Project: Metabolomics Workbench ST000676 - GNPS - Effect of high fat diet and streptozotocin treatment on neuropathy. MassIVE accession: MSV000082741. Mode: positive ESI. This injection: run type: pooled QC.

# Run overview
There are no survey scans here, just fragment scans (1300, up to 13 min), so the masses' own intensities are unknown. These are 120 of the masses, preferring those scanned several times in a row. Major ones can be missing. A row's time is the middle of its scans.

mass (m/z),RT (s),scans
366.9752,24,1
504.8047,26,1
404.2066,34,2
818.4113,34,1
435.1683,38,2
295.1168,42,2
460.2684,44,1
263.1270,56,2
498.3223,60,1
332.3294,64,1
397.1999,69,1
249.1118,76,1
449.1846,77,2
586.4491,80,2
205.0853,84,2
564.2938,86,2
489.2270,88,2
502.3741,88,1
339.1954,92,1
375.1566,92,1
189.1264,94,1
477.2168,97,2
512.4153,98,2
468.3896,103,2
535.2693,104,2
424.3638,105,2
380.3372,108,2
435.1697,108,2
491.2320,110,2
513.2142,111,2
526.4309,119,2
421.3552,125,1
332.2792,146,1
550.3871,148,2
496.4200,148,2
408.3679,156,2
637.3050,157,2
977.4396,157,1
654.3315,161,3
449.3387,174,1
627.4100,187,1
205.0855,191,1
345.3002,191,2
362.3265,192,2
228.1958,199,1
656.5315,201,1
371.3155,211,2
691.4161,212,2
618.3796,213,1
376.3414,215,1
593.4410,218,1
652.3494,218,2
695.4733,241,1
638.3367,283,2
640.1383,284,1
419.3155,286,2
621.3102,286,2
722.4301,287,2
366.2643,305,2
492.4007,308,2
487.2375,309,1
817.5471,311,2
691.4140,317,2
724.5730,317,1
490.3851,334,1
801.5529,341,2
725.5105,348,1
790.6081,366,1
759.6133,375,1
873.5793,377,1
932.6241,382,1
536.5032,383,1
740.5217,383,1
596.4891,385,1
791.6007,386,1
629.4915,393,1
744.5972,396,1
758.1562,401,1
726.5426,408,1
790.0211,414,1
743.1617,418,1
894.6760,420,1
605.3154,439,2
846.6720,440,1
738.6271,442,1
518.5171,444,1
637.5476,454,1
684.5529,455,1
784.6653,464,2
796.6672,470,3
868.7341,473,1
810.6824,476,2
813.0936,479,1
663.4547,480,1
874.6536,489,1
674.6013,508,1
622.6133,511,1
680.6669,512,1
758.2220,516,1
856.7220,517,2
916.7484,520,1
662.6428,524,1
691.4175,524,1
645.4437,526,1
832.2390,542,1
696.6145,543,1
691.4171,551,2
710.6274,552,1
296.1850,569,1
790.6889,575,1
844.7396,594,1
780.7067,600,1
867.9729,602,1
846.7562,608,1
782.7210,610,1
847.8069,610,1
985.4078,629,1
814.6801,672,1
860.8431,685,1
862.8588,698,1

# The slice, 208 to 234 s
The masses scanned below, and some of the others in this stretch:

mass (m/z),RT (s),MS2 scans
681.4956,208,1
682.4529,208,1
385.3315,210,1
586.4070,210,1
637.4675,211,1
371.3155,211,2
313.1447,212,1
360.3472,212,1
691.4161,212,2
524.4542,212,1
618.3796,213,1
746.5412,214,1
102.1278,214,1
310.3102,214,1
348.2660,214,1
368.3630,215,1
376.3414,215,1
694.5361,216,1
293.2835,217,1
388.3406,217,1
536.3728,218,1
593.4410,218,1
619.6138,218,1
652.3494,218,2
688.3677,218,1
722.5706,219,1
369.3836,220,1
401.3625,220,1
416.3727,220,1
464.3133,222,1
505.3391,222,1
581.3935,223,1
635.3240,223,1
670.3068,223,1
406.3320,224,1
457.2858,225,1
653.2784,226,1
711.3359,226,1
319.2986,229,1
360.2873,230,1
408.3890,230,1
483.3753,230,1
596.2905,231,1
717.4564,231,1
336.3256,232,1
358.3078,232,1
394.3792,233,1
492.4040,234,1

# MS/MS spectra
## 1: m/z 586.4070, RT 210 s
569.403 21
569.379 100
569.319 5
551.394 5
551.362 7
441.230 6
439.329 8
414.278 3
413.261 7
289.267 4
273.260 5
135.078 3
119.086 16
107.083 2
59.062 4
Neutral losses: NH3 to 569.379. Small ions: 119.086 C9H11+. No formula scored well. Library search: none.

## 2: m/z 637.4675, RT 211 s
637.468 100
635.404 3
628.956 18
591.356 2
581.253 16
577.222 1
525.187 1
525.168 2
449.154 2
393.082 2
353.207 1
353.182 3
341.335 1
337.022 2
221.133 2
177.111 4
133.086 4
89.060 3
Small ions: 133.086 C6H13O3+, 89.060 C4H9O2+. No formula scored well. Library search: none.

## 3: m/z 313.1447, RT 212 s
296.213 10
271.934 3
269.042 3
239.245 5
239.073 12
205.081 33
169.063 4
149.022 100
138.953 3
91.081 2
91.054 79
Tentative composition C19H21O4+. The call may need more than this one scan.

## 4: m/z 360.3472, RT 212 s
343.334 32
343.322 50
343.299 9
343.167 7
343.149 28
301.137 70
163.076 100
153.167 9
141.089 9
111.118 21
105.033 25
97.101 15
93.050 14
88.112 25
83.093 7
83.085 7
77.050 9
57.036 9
Neutral losses: NH3 to 343.322. Small ions: 97.101 C7H13+, 88.112 C5H14N+, 83.085 C6H11+. No formula scored well. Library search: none.

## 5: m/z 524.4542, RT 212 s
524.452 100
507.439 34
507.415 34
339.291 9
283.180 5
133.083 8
Tentative composition C28H62NO7+. This scan alone may not settle the call.

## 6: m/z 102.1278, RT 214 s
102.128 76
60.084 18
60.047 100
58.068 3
Tentative composition C6H16N+.

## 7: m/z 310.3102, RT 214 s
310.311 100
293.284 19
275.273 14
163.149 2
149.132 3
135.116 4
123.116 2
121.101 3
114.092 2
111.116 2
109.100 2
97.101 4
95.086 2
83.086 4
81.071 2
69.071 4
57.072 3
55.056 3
The ion is C20H40NO+.
Peak assignments: 81.071 C6H9+; 83.086 C6H11+; 95.086 C7H11+; 97.101 C7H13+; 109.100 C8H13+; 111.116 C8H15+; 114.092 C6H12NO+; 121.101 C9H13+; 123.116 C9H15+; 135.116 C10H15+; 149.132 C11H17+; 275.273 C20H35+ loss of H2O + NH3; 293.284 C20H37O+ loss of NH3; 310.311 C20H40NO+ (precursor)

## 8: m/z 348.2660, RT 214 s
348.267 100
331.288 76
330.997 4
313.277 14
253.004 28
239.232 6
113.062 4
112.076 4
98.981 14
Tentative composition C20H39KNO+. This ion alone may not settle the call.

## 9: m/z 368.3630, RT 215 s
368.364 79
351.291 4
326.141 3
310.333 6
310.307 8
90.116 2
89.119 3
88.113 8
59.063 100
Tentative composition C22H46N3O+. This ion alone may not settle the call.

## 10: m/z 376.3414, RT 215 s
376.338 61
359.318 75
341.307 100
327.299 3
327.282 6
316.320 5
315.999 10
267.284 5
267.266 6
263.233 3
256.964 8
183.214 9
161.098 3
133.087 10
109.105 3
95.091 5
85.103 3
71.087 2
The ion is C21H46NO4+. This scan alone may not settle the call.

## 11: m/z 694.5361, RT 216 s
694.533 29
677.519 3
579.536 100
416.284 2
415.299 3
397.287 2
Tentative composition C37H77NO8P+. This scan alone may not settle the call.

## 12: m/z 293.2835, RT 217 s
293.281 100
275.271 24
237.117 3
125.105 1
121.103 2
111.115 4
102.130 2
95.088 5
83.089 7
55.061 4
Ion C20H37O+, likely [M+H]+ of C20H36O; structure open.
Peak assignments: 275.271 C20H35+ loss of H2O; 293.281 C20H37O+ (precursor)

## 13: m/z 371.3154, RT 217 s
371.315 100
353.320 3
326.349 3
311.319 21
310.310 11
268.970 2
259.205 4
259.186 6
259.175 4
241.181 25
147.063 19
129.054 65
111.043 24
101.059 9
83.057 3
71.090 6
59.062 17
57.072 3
The ion is C22H43O4+. This scan alone may not settle the call.
Peak assignments: 101.059 C5H9O2+; 111.043 C6H7O2+; 129.054 C6H9O3+; 371.315 C22H43O4+ (precursor)

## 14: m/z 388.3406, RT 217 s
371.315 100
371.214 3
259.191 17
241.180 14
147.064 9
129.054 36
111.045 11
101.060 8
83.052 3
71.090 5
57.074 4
Likely Di(2-ethylhexyl) adipate, CCCCC(CC)COC(=O)CCCCC(=O)OCC(CC)CCCC (C22H42O4, [M+NH4]+). Class: Fatty Acyls.
Structure candidates for C22H42O4 [M+NH4]+, most likely first: 85% Di(2-ethylhexyl) adipate, CCCCC(CC)COC(=O)CCCCC(=O)OCC(CC)CCCC; 7% Dioctyl adipate, CCCCCCCCOC(=O)CCCCC(=O)OCCCCCCCC; 8% not listed
Peak assignments: 101.060 C5H9O2+; 111.045 C6H7O2+; 129.054 C6H9O3+; 147.064 C6H11O4+; 259.191 C14H27O4+ (piece *OC(=O)CCCCC(=O)OCC(CC)CCCC); 371.315 C22H43O4+ loss of NH3

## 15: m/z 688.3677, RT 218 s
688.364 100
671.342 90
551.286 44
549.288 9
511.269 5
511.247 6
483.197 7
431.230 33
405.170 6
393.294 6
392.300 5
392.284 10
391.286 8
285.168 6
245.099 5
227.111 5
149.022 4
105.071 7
Neutral losses: NH3 to 671.342. No formula scored well. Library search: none.

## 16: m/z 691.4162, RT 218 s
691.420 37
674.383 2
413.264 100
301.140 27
Tentative composition C40H60NaO8+. This scan alone may not settle the call.
Peak assignments: 301.140 C16H22NaO4+; 413.264 C24H38NaO4+; 691.420 C40H60NaO8+ (precursor)

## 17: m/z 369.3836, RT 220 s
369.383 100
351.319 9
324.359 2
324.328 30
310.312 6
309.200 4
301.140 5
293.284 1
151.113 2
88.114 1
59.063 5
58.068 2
Ion C23H49N2O+, likely [M+H]+ of C23H48N2O; structure open.
Structure candidates for C23H48N2O [M+H]+, most likely first: 46% Stearamidopropyl dimethylamine, CCCCCCCCCCCCCCCCCC(=O)NCCCN(C)C; 18% N-[3-(dimethylamino)propyl]-16-methylheptadecanamide, CC(C)CCCCCCCCCCCCCCC(=O)NCCCN(C)C; 7% N-[1-(dimethylamino)propan-2-yl]octadecanamide, CCCCCCCCCCCCCCCCCC(=O)NC(C)CN(C)C; 3% N-[3-(ethylamino)propyl]octadecanamide, CCCCCCCCCCCCCCCCCC(=O)NCCCNCC; 26% not listed
Peak assignments: 324.328 C21H42NO+ loss of C2H7N; 369.383 C23H49N2O+ (precursor)

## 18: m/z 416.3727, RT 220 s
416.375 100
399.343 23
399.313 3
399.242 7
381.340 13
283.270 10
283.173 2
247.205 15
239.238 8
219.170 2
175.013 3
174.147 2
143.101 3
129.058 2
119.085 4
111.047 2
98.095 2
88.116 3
Tentative composition C24H50NO4+. This scan alone may not settle the call.

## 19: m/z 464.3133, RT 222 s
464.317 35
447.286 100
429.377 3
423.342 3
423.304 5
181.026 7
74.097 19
Neutral losses: NH3 to 447.286. Candidate ion formulas, none certain: C23H47NO6P+, score 0.67; C25H42N3O5+, score 0.15. Under C23H47NO6P+: peaks explained: 447.286 C23H44O6P+, 181.026 C5H10O5P+, 74.097 C4H12N+. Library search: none.

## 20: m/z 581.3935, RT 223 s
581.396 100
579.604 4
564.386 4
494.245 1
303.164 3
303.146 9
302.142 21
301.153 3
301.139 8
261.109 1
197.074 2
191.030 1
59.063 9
Tentative composition C28H58N2O8P+. This ion alone may not settle the call.

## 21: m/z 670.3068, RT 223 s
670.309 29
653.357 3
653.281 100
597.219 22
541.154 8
Neutral losses: NH3 to 653.281. Candidate ion formulas, none certain: C32H48NO14+, score 0.56. If right, neutral C32H44O14, [M+NH4]+. Under C32H48NO14+: fragments: 653.281 C32H45O14+, 597.219 C28H37O14+, 541.154 C24H29O14+. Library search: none.

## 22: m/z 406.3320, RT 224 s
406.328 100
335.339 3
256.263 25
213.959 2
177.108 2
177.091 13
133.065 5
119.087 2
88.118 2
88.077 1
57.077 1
Candidate ion formulas, none certain: C25H44NO3+, score 0.74. If right, neutral C25H43NO3, [M+H]+. Under C25H44NO3+: fragments: 256.263 C16H34NO+, 177.091 C11H13O2+, 133.065 C9H9O+. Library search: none.

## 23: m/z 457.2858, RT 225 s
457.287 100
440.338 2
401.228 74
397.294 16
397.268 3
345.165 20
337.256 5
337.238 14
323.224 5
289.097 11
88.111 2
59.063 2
Tentative composition C28H42O3P+. This scan alone may not settle the call.

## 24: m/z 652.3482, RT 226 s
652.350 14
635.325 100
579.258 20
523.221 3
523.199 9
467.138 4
Tentative composition C34H56NO7P2+.
Peak assignments: 523.199 C26H37O7P2+; 635.325 C34H53O7P2+ loss of NH3; 652.350 C34H56NO7P2+ (precursor)

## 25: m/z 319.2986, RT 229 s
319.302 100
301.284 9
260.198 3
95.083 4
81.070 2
Tentative composition C22H39O+. This ion alone may not settle the call.

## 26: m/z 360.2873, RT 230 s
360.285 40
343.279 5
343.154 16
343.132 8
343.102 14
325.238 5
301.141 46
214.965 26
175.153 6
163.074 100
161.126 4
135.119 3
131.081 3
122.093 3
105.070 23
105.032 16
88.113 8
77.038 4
Tentative composition C23H38NO2+. This scan alone may not settle the call.
Peak assignments: 88.113 C5H14N+; 105.070 C8H9+; 163.074 C10H11O2+; 360.285 C23H38NO2+ (precursor)

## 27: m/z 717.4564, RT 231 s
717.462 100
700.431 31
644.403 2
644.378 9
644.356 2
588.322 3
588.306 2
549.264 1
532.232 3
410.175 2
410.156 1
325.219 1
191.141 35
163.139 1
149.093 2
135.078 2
[M+NH4]+ of C42H57N3O6; best candidate, uncertain: Antioxidant TH-1790, Cc1cc(C(C)(C)C)c(O)c(C)c1Cn1c(=O)n(Cc2c(C)cc(C(C)(C)C)c(O)c2C)c(=O)n(Cc2c(C)cc(C(C)(C)C)c(O)c2C)c1=O. Class: Benzene and substituted derivatives.
Structure candidates for C42H57N3O6 [M+NH4]+, most likely first: 64% Antioxidant TH-1790, Cc1cc(C(C)(C)C)c(O)c(C)c1Cn1c(=O)n(Cc2c(C)cc(C(C)(C)C)c(O)c2C)c(=O)n(Cc2c(C)cc(C(C)(C)C)c(O)c2C)c1=O; 36% not listed
Peak assignments: 588.306 C34H42N3O6+; 644.378 C39H52N2O6+•; 644.403 C39H54N3O5+ loss of C3H7NO; 700.431 C42H58N3O6+ loss of NH3; 717.462 C42H61N4O6+ (precursor)

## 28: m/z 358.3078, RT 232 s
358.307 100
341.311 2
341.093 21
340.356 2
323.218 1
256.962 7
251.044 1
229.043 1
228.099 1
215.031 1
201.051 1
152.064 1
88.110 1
Tentative composition C22H41NNaO+. This ion alone may not settle the call.

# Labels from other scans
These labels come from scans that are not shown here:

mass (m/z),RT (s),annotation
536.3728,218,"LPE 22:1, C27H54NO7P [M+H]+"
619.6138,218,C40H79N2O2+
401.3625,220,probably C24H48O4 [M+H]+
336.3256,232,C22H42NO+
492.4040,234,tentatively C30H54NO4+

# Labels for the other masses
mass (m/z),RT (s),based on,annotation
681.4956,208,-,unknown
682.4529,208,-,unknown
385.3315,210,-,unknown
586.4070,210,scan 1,unknown
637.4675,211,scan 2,unknown
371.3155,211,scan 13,probably C22H43O4+
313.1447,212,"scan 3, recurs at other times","tentatively C19H21O4+ (perhaps background, or a peak's tail)"
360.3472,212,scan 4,unknown
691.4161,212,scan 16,tentatively C40H60NaO8+
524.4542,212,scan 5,tentatively C28H62NO7+
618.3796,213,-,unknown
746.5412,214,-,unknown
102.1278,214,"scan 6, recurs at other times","tentatively C6H16N+ (perhaps background, or a peak's tail)"
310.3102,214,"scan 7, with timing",probably [M+NH4]+ of the molecule that gives 293.2835 (C20H36O)
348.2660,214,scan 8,tentatively C20H39KNO+
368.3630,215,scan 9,tentatively C22H46N3O+
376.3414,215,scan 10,probably C21H46NO4+
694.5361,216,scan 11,tentatively C37H77NO8P+
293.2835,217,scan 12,probably C20H36O [M+H]+
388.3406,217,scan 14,"likely Di(2-ethylhexyl) adipate, C22H42O4 [M+NH4]+, usually a lab contaminant"
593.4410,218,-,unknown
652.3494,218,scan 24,tentatively C34H56NO7P2+
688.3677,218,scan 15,unknown
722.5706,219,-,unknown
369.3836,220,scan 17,probably C23H48N2O [M+H]+
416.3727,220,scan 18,tentatively C24H50NO4+
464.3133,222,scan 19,unknown
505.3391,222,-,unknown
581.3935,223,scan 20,tentatively C28H58N2O8P+
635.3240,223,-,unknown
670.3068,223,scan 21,unknown
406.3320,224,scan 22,unknown
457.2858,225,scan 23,tentatively C28H42O3P+
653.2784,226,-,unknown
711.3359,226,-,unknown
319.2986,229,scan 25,tentatively C22H39O+
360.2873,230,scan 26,tentatively C23H38NO2+
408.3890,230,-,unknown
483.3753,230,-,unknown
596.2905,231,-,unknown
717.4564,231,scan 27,"tentatively Antioxidant TH-1790, C42H57N3O6 [M+NH4]+, usually a lab contaminant"
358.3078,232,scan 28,tentatively C22H41NNaO+
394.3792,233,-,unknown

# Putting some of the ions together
- At 217 s, 2 masses probably come from one molecule, C20H36O: 293.2835 [M+H]+ and 310.3102 [M+NH4]+.